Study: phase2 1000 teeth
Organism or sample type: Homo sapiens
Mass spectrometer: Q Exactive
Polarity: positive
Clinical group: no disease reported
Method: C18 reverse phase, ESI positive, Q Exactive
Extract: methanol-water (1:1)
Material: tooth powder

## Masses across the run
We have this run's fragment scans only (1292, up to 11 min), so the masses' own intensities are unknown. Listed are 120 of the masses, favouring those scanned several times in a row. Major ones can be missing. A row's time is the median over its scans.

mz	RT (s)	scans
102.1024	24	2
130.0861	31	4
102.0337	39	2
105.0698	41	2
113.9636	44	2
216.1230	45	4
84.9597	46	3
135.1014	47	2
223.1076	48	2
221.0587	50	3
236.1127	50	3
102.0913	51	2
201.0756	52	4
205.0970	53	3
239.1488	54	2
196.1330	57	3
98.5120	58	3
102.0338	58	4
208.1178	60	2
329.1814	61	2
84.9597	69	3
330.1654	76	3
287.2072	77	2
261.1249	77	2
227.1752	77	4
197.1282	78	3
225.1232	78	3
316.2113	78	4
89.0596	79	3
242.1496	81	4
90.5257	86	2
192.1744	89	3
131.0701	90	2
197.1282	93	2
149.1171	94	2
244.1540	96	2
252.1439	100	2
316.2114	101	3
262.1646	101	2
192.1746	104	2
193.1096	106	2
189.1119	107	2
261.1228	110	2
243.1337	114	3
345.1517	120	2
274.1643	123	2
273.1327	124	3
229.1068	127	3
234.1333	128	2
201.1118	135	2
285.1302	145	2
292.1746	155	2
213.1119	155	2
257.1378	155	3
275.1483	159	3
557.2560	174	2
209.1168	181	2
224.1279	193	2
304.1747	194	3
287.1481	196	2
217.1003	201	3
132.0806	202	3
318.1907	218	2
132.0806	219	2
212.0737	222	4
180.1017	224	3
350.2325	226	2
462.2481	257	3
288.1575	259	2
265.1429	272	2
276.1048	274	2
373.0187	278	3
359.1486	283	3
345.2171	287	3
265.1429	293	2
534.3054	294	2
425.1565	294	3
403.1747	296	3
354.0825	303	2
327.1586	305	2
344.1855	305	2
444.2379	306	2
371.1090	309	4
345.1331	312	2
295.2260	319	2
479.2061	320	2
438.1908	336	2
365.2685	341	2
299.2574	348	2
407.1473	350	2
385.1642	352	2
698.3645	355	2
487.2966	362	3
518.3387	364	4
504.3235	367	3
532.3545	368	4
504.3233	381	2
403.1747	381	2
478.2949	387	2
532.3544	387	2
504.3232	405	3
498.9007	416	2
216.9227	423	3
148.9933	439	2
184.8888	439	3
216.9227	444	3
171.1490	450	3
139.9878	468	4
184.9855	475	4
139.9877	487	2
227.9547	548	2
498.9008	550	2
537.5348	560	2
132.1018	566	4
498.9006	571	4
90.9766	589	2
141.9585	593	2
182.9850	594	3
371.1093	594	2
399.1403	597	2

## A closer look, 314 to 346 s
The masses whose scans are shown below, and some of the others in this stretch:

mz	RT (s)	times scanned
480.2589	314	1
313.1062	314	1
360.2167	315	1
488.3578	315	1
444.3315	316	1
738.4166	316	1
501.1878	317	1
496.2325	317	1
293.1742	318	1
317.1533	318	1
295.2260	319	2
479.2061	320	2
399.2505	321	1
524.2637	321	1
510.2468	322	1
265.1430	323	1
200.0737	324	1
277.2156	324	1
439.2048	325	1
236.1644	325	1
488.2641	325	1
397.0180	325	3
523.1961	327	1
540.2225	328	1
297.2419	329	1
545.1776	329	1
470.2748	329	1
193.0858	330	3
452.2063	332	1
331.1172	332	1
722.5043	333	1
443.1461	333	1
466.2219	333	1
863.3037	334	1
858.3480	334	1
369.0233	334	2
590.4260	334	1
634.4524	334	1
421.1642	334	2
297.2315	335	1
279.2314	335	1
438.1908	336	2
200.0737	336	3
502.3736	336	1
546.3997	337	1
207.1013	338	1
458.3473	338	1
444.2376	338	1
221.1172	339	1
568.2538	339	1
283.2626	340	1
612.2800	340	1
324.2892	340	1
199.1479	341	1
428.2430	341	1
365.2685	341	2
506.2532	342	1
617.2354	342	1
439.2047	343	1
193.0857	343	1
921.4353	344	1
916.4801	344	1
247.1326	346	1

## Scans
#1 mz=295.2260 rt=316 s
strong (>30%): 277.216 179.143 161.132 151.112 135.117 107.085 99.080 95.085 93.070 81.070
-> Lipid FA 18:3;O (C18H30O3, [M+H]+), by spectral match.
Fragment ions:
  m/z 81.070 C6H9+
  m/z 93.070 C7H9+
  m/z 95.085 C7H11+
  m/z 99.080 C6H11O+
  m/z 107.085 C8H11+
  m/z 135.117 C10H15+
  m/z 151.112 C10H15O+
  m/z 161.132 C12H17+
  m/z 179.143 C12H19O+
  m/z 277.216 C18H29O2+ loss of H2O

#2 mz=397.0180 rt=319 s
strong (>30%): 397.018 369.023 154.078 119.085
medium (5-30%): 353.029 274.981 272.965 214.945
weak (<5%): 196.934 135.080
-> Formula candidates: C19H14BrN2O3+, score 0.26. Precursor loses CO to 369.023, CO2 to 353.029. Small ions: 119.085 C9H11+.

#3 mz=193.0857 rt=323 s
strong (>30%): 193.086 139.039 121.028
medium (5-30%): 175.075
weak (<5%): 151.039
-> Ion formula C11H13O3+; adduct and structure open.
Fragment ions:
  m/z 121.028 C7H5O2+ loss of C4H8O
  m/z 139.039 C7H7O3+ loss of C4H6
  m/z 151.039 C8H7O3+ loss of C3H6
  m/z 175.075 C11H11O2+ loss of H2O
  m/z 193.086 C11H13O3+ precursor

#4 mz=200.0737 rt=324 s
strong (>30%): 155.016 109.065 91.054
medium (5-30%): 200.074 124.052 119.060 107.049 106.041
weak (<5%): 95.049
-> Ion formula C9H14NO2S+; adduct and structure open.
Fragment ions:
  m/z 91.054 C7H7+
  m/z 107.049 C7H7O+ loss of C2H7NOS
  m/z 109.065 C7H9O+ loss of C2H5NOS
  m/z 124.052 C7H8O2+•
  m/z 155.016 C7H7O2S+ loss of C2H7N
  m/z 200.074 C9H14NO2S+ precursor

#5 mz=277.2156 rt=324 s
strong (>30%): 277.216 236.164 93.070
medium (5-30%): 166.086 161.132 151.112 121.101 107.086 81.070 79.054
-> Elutes with scan 1, and together they fit one molecule, C18H30O3, as [M+H]+ there and [M+H-H2O]+ here. So this ion is probably C18H29O2+.
Fragment ions:
  m/z 79.054 C6H7+
  m/z 81.070 C6H9+
  m/z 93.070 C7H9+
  m/z 107.086 C8H11+
  m/z 121.101 C9H13+
  m/z 151.112 C10H15O+
  m/z 161.132 C12H17+
  m/z 277.216 C18H29O2+ precursor

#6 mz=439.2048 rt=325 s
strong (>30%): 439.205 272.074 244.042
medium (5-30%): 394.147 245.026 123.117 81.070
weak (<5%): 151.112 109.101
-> Best ion formula, uncertain: C25H31N2O3S+.
Fragment ions:
  m/z 81.070 C6H9+
  m/z 123.117 C9H15+
  m/z 244.042 C13H10NO2S+
  m/z 245.026 C13H9O3S+
  m/z 272.074 C15H14NO2S+
  m/z 394.147 C23H24NO3S+ loss of C2H7N
  m/z 439.205 C25H31N2O3S+ precursor

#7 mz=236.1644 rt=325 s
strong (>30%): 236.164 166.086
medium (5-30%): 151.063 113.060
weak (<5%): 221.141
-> Ion formula C14H22NO2+; adduct and structure open.
Fragment ions:
  m/z 113.060 C6H9O2+
  m/z 151.063 C8H9NO2+•
  m/z 166.086 C9H12NO2+ loss of C5H10
  m/z 236.164 C14H22NO2+ precursor

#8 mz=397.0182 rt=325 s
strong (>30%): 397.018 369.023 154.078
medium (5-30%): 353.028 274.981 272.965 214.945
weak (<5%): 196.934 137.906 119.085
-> Precursor loses CO to 369.023, CO2 to 353.028.

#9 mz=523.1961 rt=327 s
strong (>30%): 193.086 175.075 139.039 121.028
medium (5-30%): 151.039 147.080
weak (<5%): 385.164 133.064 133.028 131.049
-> Formula candidates: C29H31O9+, score 0.83. If C29H31O9+: assigned ions: 385.164 C22H25O6+, 193.086 C11H13O3+, 175.075 C11H11O2+, 151.039 C8H7O3+, 147.080 C10H11O+, 139.039 C7H7O3+, 131.049 C9H7O+, 121.028 C7H5O2+.

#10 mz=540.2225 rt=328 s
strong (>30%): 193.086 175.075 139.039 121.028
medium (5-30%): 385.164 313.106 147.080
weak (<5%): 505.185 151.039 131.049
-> Formula candidates: C29H34NO9+, score 0.82. If C29H34NO9+: assigned ions: 385.164 C22H25O6+, 313.106 C18H17O5+, 193.086 C11H13O3+, 175.075 C11H11O2+, 151.039 C8H7O3+, 147.080 C10H11O+, 139.039 C7H7O3+, 121.028 C7H5O2+.

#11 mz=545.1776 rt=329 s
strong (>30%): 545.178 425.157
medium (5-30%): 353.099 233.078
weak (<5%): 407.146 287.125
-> Best ion formula, uncertain: C29H30NaO9+.
Fragment ions:
  m/z 233.078 C11H14NaO4+
  m/z 353.099 C18H18NaO6+
  m/z 425.157 C22H26NaO7+
  m/z 545.178 C29H30NaO9+ precursor

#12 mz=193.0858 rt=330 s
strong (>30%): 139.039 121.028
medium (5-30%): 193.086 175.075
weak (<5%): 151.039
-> Ion formula C11H13O3+; adduct and structure open.
Fragment ions:
  m/z 121.028 C7H5O2+ loss of C4H8O
  m/z 139.039 C7H7O3+ loss of C4H6
  m/z 175.075 C11H11O2+ loss of H2O
  m/z 193.086 C11H13O3+ precursor

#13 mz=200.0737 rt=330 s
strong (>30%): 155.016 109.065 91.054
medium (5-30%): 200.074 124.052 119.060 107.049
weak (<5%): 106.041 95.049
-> Ion formula C9H14NO2S+; adduct and structure open.
Fragment ions:
  m/z 91.054 C7H7+
  m/z 95.049 C6H7O+
  m/z 107.049 C7H7O+ loss of C2H7NOS
  m/z 109.065 C7H9O+ loss of C2H5NOS
  m/z 124.052 C7H8O2+•
  m/z 155.016 C7H7O2S+ loss of C2H7N
  m/z 200.074 C9H14NO2S+ precursor

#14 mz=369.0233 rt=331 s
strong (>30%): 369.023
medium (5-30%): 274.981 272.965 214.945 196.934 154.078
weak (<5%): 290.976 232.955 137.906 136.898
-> Likely inorganic or metal-containing ion.

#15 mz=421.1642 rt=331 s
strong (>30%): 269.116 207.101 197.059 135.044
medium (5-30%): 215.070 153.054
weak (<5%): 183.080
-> Ion formula C25H25O6+; adduct and structure open.
Fragment ions:
  m/z 135.044 C8H7O2+
  m/z 153.054 C8H9O3+
  m/z 197.059 C13H9O2+
  m/z 207.101 C12H15O3+
  m/z 215.070 C13H11O3+
  m/z 269.116 C17H17O3+

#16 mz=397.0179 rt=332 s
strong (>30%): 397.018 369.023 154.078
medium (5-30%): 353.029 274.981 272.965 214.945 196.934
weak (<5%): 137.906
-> Formula candidates: C19H14BrN2O3+, score 0.43. Precursor loses CO to 369.023, CO2 to 353.029.

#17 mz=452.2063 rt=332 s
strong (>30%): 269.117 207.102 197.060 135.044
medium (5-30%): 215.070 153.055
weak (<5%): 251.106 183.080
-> Best ion formula, uncertain: C26H30NO6+.
Fragment ions:
  m/z 135.044 C8H7O2+
  m/z 153.055 C8H9O3+
  m/z 197.060 C13H9O2+
  m/z 207.102 C12H15O3+
  m/z 215.070 C13H11O3+
  m/z 269.117 C17H17O3+

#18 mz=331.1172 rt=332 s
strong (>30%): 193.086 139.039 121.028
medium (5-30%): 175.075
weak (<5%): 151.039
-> Likely formula C18H18O6 ([M+H]+, ion C18H19O6+).
Ranked candidates for C18H18O6 [M+H]+:
  3-(2-hydroxybenzoyl)oxybutyl 2-hydroxybenzoate, CC(CCOC(=O)c1ccccc1O)OC(=O)c1ccccc1O 5%
  2-[1-(2-carboxyphenoxy)butoxy]benzoic acid, CCCC(Oc1ccccc1C(=O)O)Oc1ccccc1C(=O)O 5%
  none of these 90%
Fragment ions:
  m/z 121.028 C7H5O2+
  m/z 139.039 C7H7O3+
  m/z 175.075 C11H11O2+
  m/z 193.086 C11H13O3+

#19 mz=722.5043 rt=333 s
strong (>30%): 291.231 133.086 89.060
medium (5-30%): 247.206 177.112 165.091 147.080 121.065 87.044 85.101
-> [M+NH4]+ of C37H68O12; a weak lead is CCCCCCCCCc1ccc(OCCOCCOCCOCCOCCOCCOCCOCCOCCOCCOCCO)cc1 or something close to it. Class: Phenol ethers.
Ranked candidates for C37H68O12 [M+NH4]+:
  CCCCCCCCCc1ccc(OCCOCCOCCOCCOCCOCCOCCOCCOCCOCCOCCO)cc1 37%
  CCCCCCC(C)(C)c1ccc(OCCOCCOCCOCCOCCOCCOCCOCCOCCOCCOCCO)cc1 11%
  CCC(C)CCC(CC)c1ccc(OCCOCCOCCOCCOCCOCCOCCOCCOCCOCCOCCO)cc1 6%
  none of these 46%
Fragment ions:
  m/z 85.101 C6H13+
  m/z 87.044 C4H7O2+
  m/z 89.060 C4H9O2+
  m/z 121.065 C8H9O+
  m/z 133.086 C6H13O3+
  m/z 147.080 C10H11O+
  m/z 165.091 C10H13O2+
  m/z 177.112 C8H17O4+
  m/z 247.206 C17H27O+
  m/z 291.231 C19H31O2+

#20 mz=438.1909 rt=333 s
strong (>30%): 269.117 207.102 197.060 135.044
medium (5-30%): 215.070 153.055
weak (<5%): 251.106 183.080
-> Likely formula C25H24O6 ([M+NH4]+, ion C25H28NO6+).
Fragment ions:
  m/z 135.044 C8H7O2+
  m/z 153.055 C8H9O3+
  m/z 197.060 C13H9O2+
  m/z 207.102 C12H15O3+
  m/z 215.070 C13H11O3+
  m/z 269.117 C17H17O3+

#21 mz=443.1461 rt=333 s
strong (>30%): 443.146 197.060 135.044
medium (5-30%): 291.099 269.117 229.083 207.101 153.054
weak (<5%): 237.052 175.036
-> Appears at about the same time as scan 20, and the two masses fit one molecule, C25H24O6, as [M+NH4]+ there and [M+Na]+ here. The ion is then C25H24NaO6+.
Fragment ions:
  m/z 135.044 C8H7O2+
  m/z 153.054 C8H9O3+
  m/z 175.036 C8H8NaO3+
  m/z 197.060 C13H9O2+
  m/z 207.101 C12H15O3+
  m/z 229.083 C12H14NaO3+
  m/z 237.052 C13H10NaO3+
  m/z 269.117 C17H17O3+
  m/z 291.099 C17H16NaO3+
  m/z 443.146 C25H24NaO6+ precursor

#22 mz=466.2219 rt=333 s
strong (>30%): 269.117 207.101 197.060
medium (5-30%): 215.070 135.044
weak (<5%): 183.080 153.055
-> Best ion formula, uncertain: C27H32NO6+.
Fragment ions:
  m/z 135.044 C8H7O2+
  m/z 153.055 C8H9O3+
  m/z 197.060 C13H9O2+
  m/z 207.101 C12H15O3+
  m/z 215.070 C13H11O3+
  m/z 269.117 C17H17O3+

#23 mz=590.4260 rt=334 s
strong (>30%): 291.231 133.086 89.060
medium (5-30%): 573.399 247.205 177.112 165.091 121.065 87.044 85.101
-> [M+NH4]+ of C31H56O9; a weak lead is CCCCCCCCCc1ccc(OCCOCCOCCOCCOCCOCCOCCOCCO)cc1 or something close to it. Class: Phenol ethers.
Ranked candidates for C31H56O9 [M+NH4]+:
  CCCCCCCCCc1ccc(OCCOCCOCCOCCOCCOCCOCCOCCO)cc1 30%
  CCCCCCC(C)(C)c1ccc(OCCOCCOCCOCCOCCOCCOCCOCCO)cc1 20%
  none of these 50%
Fragment ions:
  m/z 85.101 C6H13+
  m/z 87.044 C4H7O2+
  m/z 121.065 C8H9O+
  m/z 165.091 C10H13O2+
  m/z 247.205 C17H27O+
  m/z 291.231 C19H31O2+
  m/z 573.399 C31H57O9+ loss of NH3

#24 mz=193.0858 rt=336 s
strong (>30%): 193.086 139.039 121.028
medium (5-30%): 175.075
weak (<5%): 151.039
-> Ion formula C11H13O3+; adduct and structure open.
Fragment ions:
  m/z 121.028 C7H5O2+ loss of C4H8O
  m/z 139.039 C7H7O3+ loss of C4H6
  m/z 151.039 C8H7O3+ loss of C3H6
  m/z 175.075 C11H11O2+ loss of H2O
  m/z 193.086 C11H13O3+ precursor

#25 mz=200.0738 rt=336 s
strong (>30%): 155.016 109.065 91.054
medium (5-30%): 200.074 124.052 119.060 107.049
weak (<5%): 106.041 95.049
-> Ion formula C9H14NO2S+; adduct and structure open.
Fragment ions:
  m/z 91.054 C7H7+
  m/z 95.049 C6H7O+
  m/z 107.049 C7H7O+ loss of C2H7NOS
  m/z 109.065 C7H9O+ loss of C2H5NOS
  m/z 124.052 C7H8O2+•
  m/z 155.016 C7H7O2S+ loss of C2H7N
  m/z 200.074 C9H14NO2S+ precursor

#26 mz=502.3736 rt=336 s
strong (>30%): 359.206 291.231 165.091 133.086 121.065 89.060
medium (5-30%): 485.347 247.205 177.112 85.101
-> Likely formula C27H48O7 ([M+NH4]+, ion C27H52NO7+). Class: Benzene and substituted derivatives.
Ranked candidates for C27H48O7 [M+NH4]+:
  CCCCCCC(C)(C)c1ccc(OCCOCCOCCOCCOCCOCCO)cc1 21%
  CCCCCCCCCc1ccc(OCCOCCOCCOCCOCCOCCO)cc1 14%
  none of these 65%
Fragment ions:
  m/z 85.101 C6H13+
  m/z 121.065 C8H9O+
  m/z 165.091 C10H13O2+
  m/z 247.205 C17H27O+
  m/z 359.206 C18H31O7+
  m/z 485.347 C27H49O7+ loss of NH3

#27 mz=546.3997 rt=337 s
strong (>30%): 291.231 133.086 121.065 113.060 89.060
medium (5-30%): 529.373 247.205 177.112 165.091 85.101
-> [M+NH4]+ of C29H52O8; a weak lead is CCCCCCCCCc1ccc(OCCOCCOCCOCCOCCOCCOCCO)cc1 or something close to it. Class: Benzene and substituted derivatives.
Ranked candidates for C29H52O8 [M+NH4]+:
  CCCCCCCCCc1ccc(OCCOCCOCCOCCOCCOCCOCCO)cc1 22%
  CCCCCCC(C)(C)c1ccc(OCCOCCOCCOCCOCCOCCOCCO)cc1 18%
  none of these 60%
Fragment ions:
  m/z 85.101 C6H13+
  m/z 113.060 C6H9O2+
  m/z 121.065 C8H9O+
  m/z 165.091 C10H13O2+
  m/z 247.205 C17H27O+
  m/z 291.231 C19H31O2+
  m/z 529.373 C29H53O8+ loss of NH3

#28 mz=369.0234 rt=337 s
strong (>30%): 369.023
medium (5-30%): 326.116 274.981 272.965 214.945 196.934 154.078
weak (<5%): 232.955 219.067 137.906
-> Likely inorganic or metal-containing ion.

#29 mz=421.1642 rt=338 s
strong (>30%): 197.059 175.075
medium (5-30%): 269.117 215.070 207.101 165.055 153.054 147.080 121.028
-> Elutes with scan 20, and the two masses fit one molecule, C25H24O6, as [M+NH4]+ there and [M+H]+ here. The ion is then C25H25O6+.
Fragment ions:
  m/z 121.028 C7H5O2+
  m/z 147.080 C10H11O+
  m/z 153.054 C8H9O3+
  m/z 165.055 C9H9O3+
  m/z 175.075 C11H11O2+
  m/z 197.059 C13H9O2+
  m/z 207.101 C12H15O3+
  m/z 215.070 C13H11O3+
  m/z 269.117 C17H17O3+

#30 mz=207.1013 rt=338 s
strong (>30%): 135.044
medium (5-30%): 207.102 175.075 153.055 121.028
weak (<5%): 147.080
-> Ion formula C12H15O3+; adduct and structure open.
Fragment ions:
  m/z 121.028 C7H5O2+ loss of C5H10O
  m/z 135.044 C8H7O2+ loss of C4H8O
  m/z 147.080 C10H11O+ loss of C2H4O2
  m/z 153.055 C8H9O3+ loss of C4H6
  m/z 175.075 C11H11O2+ loss of CH4O
  m/z 207.102 C12H15O3+ precursor

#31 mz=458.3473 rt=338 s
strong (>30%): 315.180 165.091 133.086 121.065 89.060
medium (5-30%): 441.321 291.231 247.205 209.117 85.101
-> Likely formula C25H44O6 ([M+NH4]+, ion C25H48NO6+).
Ranked candidates for C25H44O6 [M+NH4]+:
  CCCCCCC(C)(C)c1ccc(OCCOCCOCCOCCOCCO)cc1 28%
  CCCCCCCCCc1ccc(OCCOCCOCCOCCOCCO)cc1 14%
  none of these 58%
Fragment ions:
  m/z 85.101 C6H13+
  m/z 121.065 C8H9O+
  m/z 165.091 C10H13O2+
  m/z 209.117 C12H17O3+
  m/z 247.205 C17H27O+
  m/z 315.180 C16H27O6+
  m/z 441.321 C25H45O6+ loss of NH3

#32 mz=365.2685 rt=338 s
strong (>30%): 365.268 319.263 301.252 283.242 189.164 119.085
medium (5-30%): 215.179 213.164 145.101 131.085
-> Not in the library, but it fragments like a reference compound (CC(C(=O)Oc1ccccc1)C1CCC2C3C(O)CC4CC(O)CCC4(C)C3CCC12C) offset by -76.0313 = -C6H4. Ion C22H37O4+, neutral C22H36O4. The link is tentative.
Fragment ions:
  m/z 119.085 C9H11+
  m/z 131.085 C10H11+
  m/z 145.101 C11H13+
  m/z 189.164 C14H21+
  m/z 215.179 C16H23+
  m/z 283.242 C21H31+
  m/z 301.252 C21H33O+ loss of CH2O2 + H2O
  m/z 319.263 C21H35O2+ loss of CH2O2
  m/z 365.268 C22H37O4+ precursor

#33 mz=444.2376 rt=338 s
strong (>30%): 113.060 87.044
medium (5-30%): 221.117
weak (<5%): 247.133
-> Best ion formula, uncertain: C25H34NO6+. A better scan would help confirm this.
Fragment ions:
  m/z 87.044 C4H7O2+
  m/z 113.060 C6H9O2+
  m/z 221.117 C13H17O3+

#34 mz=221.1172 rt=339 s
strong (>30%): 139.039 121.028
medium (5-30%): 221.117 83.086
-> Likely formula C13H16O3 ([M+H]+, ion C13H17O3+).
Ranked candidates for C13H16O3 [M+H]+:
  hex-5-enyl 4-hydroxybenzoate, C=CCCCCOC(=O)c1ccc(O)cc1 9%
  3-Hexenyl salicylate, CCC=CCCOC(=O)c1ccccc1O 5%
  none of these 86%
Fragment ions:
  m/z 83.086 C6H11+
  m/z 121.028 C7H5O2+
  m/z 139.039 C7H7O3+ loss of C6H10
  m/z 221.117 C13H17O3+ precursor

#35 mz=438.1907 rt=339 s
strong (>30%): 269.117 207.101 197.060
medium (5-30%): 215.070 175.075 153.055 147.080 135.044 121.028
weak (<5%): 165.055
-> Likely formula C25H24O6 ([M+NH4]+, ion C25H28NO6+).
Fragment ions:
  m/z 121.028 C7H5O2+
  m/z 135.044 C8H7O2+
  m/z 147.080 C10H11O+
  m/z 153.055 C8H9O3+
  m/z 165.055 C9H9O3+
  m/z 175.075 C11H11O2+
  m/z 197.060 C13H9O2+
  m/z 207.101 C12H15O3+
  m/z 215.070 C13H11O3+
  m/z 269.117 C17H17O3+

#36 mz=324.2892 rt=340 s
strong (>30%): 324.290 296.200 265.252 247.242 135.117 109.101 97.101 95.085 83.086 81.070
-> Ion formula C20H38NO2+; adduct and structure open.
Fragment ions:
  m/z 81.070 C6H9+
  m/z 83.086 C6H11+
  m/z 95.085 C7H11+
  m/z 97.101 C7H13+
  m/z 109.101 C8H13+
  m/z 135.117 C10H15+
  m/z 247.242 C18H31+ loss of C2H7NO2
  m/z 265.252 C18H33O+ loss of C2H5NO
  m/z 324.290 C20H38NO2+ precursor

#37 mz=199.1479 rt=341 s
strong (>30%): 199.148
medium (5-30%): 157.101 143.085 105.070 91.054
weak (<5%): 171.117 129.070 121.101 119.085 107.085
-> Ion formula C15H19+; adduct and structure open.
Fragment ions:
  m/z 91.054 C7H7+
  m/z 105.070 C8H9+ loss of C7H10
  m/z 107.085 C8H11+ loss of C7H8
  m/z 119.085 C9H11+ loss of C6H8
  m/z 121.101 C9H13+ loss of C6H6
  m/z 129.070 C10H9+ loss of C5H10
  m/z 143.085 C11H11+ loss of C4H8
  m/z 157.101 C12H13+ loss of C3H6
  m/z 171.117 C13H15+ loss of C2H4
  m/z 199.148 C15H19+ precursor

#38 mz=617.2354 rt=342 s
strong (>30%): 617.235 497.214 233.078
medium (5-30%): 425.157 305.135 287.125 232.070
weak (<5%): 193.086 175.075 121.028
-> Formula candidates: C33H38NaO10+, score 0.32.

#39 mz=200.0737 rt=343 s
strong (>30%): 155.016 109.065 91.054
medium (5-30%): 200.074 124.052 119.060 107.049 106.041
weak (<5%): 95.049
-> Ion formula C9H14NO2S+; adduct and structure open. Class: Benzene and substituted derivatives.
Fragment ions:
  m/z 91.054 C7H7+
  m/z 107.049 C7H7O+ loss of C2H7NOS
  m/z 109.065 C7H9O+ loss of C2H5NOS
  m/z 124.052 C7H8O2+•
  m/z 155.016 C7H7O2S+ loss of C2H7N
  m/z 200.074 C9H14NO2S+ precursor

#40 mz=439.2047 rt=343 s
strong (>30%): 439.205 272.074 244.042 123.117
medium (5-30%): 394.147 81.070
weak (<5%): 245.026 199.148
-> Best ion formula, uncertain: C25H31N2O3S+.
Fragment ions:
  m/z 81.070 C6H9+
  m/z 123.117 C9H15+
  m/z 199.148 C15H19+
  m/z 244.042 C13H10NO2S+
  m/z 245.026 C13H9O3S+
  m/z 272.074 C15H14NO2S+
  m/z 394.147 C23H24NO3S+ loss of C2H7N
  m/z 439.205 C25H31N2O3S+ precursor

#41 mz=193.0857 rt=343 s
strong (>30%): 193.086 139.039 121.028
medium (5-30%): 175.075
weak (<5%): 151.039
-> Ion formula C11H13O3+; adduct and structure open.
Fragment ions:
  m/z 121.028 C7H5O2+ loss of C4H8O
  m/z 139.039 C7H7O3+ loss of C4H6
  m/z 151.039 C8H7O3+ loss of C3H6
  m/z 175.075 C11H11O2+ loss of H2O
  m/z 193.086 C11H13O3+ precursor

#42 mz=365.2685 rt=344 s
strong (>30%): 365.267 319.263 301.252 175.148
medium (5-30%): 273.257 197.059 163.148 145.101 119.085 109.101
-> Likely formula C22H36O4 ([M+H]+, ion C22H37O4+).
Fragment ions:
  m/z 109.101 C8H13+
  m/z 119.085 C9H11+
  m/z 145.101 C11H13+
  m/z 163.148 C12H19+
  m/z 175.148 C13H19+
  m/z 273.257 C20H33+ loss of C2H4O4
  m/z 301.252 C21H33O+ loss of CH2O2 + H2O
  m/z 319.263 C21H35O2+ loss of CH2O2
  m/z 365.267 C22H37O4+ precursor

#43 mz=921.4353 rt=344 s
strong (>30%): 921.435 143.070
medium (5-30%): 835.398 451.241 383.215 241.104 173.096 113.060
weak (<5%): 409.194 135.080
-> Small ions: 143.070 C7H11O3+, 135.080 C9H11O+, 113.060 C6H9O2+.

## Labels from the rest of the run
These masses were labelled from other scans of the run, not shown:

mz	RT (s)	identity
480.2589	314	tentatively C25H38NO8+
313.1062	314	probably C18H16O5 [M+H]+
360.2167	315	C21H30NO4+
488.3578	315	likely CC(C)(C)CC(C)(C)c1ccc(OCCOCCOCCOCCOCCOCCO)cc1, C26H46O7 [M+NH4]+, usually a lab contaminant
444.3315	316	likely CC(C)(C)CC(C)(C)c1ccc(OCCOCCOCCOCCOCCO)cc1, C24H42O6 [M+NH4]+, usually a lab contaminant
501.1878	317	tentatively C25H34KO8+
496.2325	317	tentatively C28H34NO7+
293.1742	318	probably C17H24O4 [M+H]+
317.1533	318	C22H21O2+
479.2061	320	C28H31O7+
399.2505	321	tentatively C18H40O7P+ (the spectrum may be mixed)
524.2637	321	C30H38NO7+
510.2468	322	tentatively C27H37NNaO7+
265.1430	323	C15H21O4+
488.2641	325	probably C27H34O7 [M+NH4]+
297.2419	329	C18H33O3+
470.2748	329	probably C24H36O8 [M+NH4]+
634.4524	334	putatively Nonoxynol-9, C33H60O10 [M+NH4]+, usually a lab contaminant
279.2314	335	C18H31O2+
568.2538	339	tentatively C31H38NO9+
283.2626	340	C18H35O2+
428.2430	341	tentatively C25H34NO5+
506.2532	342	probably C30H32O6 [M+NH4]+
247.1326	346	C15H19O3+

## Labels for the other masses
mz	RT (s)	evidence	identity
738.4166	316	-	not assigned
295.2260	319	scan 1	putatively FA 18:3;O, C18H30O3 [M+H]+
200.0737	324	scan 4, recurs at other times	C9H14NO2S+ (perhaps background, or a peak's tail)
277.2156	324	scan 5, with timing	probably [M+H-H2O]+ of the molecule that gives 295.2260 (putatively FA 18:3;O)
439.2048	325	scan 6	tentatively C25H31N2O3S+
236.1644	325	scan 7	C14H22NO2+
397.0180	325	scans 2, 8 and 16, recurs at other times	not assigned (perhaps background, or a peak's tail)
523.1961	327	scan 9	not assigned
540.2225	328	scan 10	not assigned
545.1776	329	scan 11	tentatively C29H30NaO9+
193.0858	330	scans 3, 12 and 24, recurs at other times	C11H13O3+ (perhaps background, or a peak's tail)
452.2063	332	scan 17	tentatively C26H30NO6+
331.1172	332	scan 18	probably C18H18O6 [M+H]+
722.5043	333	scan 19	tentatively CCCCCCCCCc1ccc(OCCOCCOCCOCCOCCOCCOCCOCCOCCOCCOCCO)cc1 or an isomer, C37H68O12 [M+NH4]+, usually a lab contaminant
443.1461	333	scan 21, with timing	probably [M+Na]+ of the molecule that gives 421.1642 (C25H24O6)
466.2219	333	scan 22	tentatively C27H32NO6+
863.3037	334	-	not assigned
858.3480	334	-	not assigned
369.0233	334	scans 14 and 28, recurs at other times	probably an inorganic or metal-containing ion (perhaps background, or a peak's tail)
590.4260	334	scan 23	tentatively CCCCCCCCCc1ccc(OCCOCCOCCOCCOCCOCCOCCOCCO)cc1 or an isomer, C31H56O9 [M+NH4]+, usually a lab contaminant
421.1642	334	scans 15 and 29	probably C25H24O6 [M+H]+
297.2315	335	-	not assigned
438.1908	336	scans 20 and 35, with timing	probably [M+NH4]+ of the molecule that gives 421.1642 (C25H24O6)
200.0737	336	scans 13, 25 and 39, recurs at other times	C9H14NO2S+ (perhaps background, or a peak's tail)
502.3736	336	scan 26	probably C27H48O7 [M+NH4]+, in a PEG-type series, so probably a contaminant
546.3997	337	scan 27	tentatively CCCCCCCCCc1ccc(OCCOCCOCCOCCOCCOCCOCCO)cc1 or an isomer, C29H52O8 [M+NH4]+, usually a lab contaminant
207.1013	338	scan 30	C12H15O3+
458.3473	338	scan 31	probably C25H44O6 [M+NH4]+, in a PEG-type series, so probably a contaminant
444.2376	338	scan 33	tentatively C25H34NO6+
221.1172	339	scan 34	probably C13H16O3 [M+H]+
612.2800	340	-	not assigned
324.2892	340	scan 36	C20H38NO2+
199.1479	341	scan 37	C15H19+
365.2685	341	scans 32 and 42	probably C22H36O4 [M+H]+
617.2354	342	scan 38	not assigned
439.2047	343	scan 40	tentatively C25H31N2O3S+
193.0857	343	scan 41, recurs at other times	C11H13O3+ (perhaps background, or a peak's tail)
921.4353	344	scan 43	not assigned
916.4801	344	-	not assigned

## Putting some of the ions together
- At 319 s, 2 masses probably come from one molecule, putatively FA 18:3;O (C18H30O3): 295.2260 [M+H]+ and 277.2156 [M+H-H2O]+.
- At 334 s, 3 masses probably come from one molecule, C25H24O6: 421.1642 [M+H]+, 443.1461 [M+Na]+ and 438.1908 [M+NH4]+.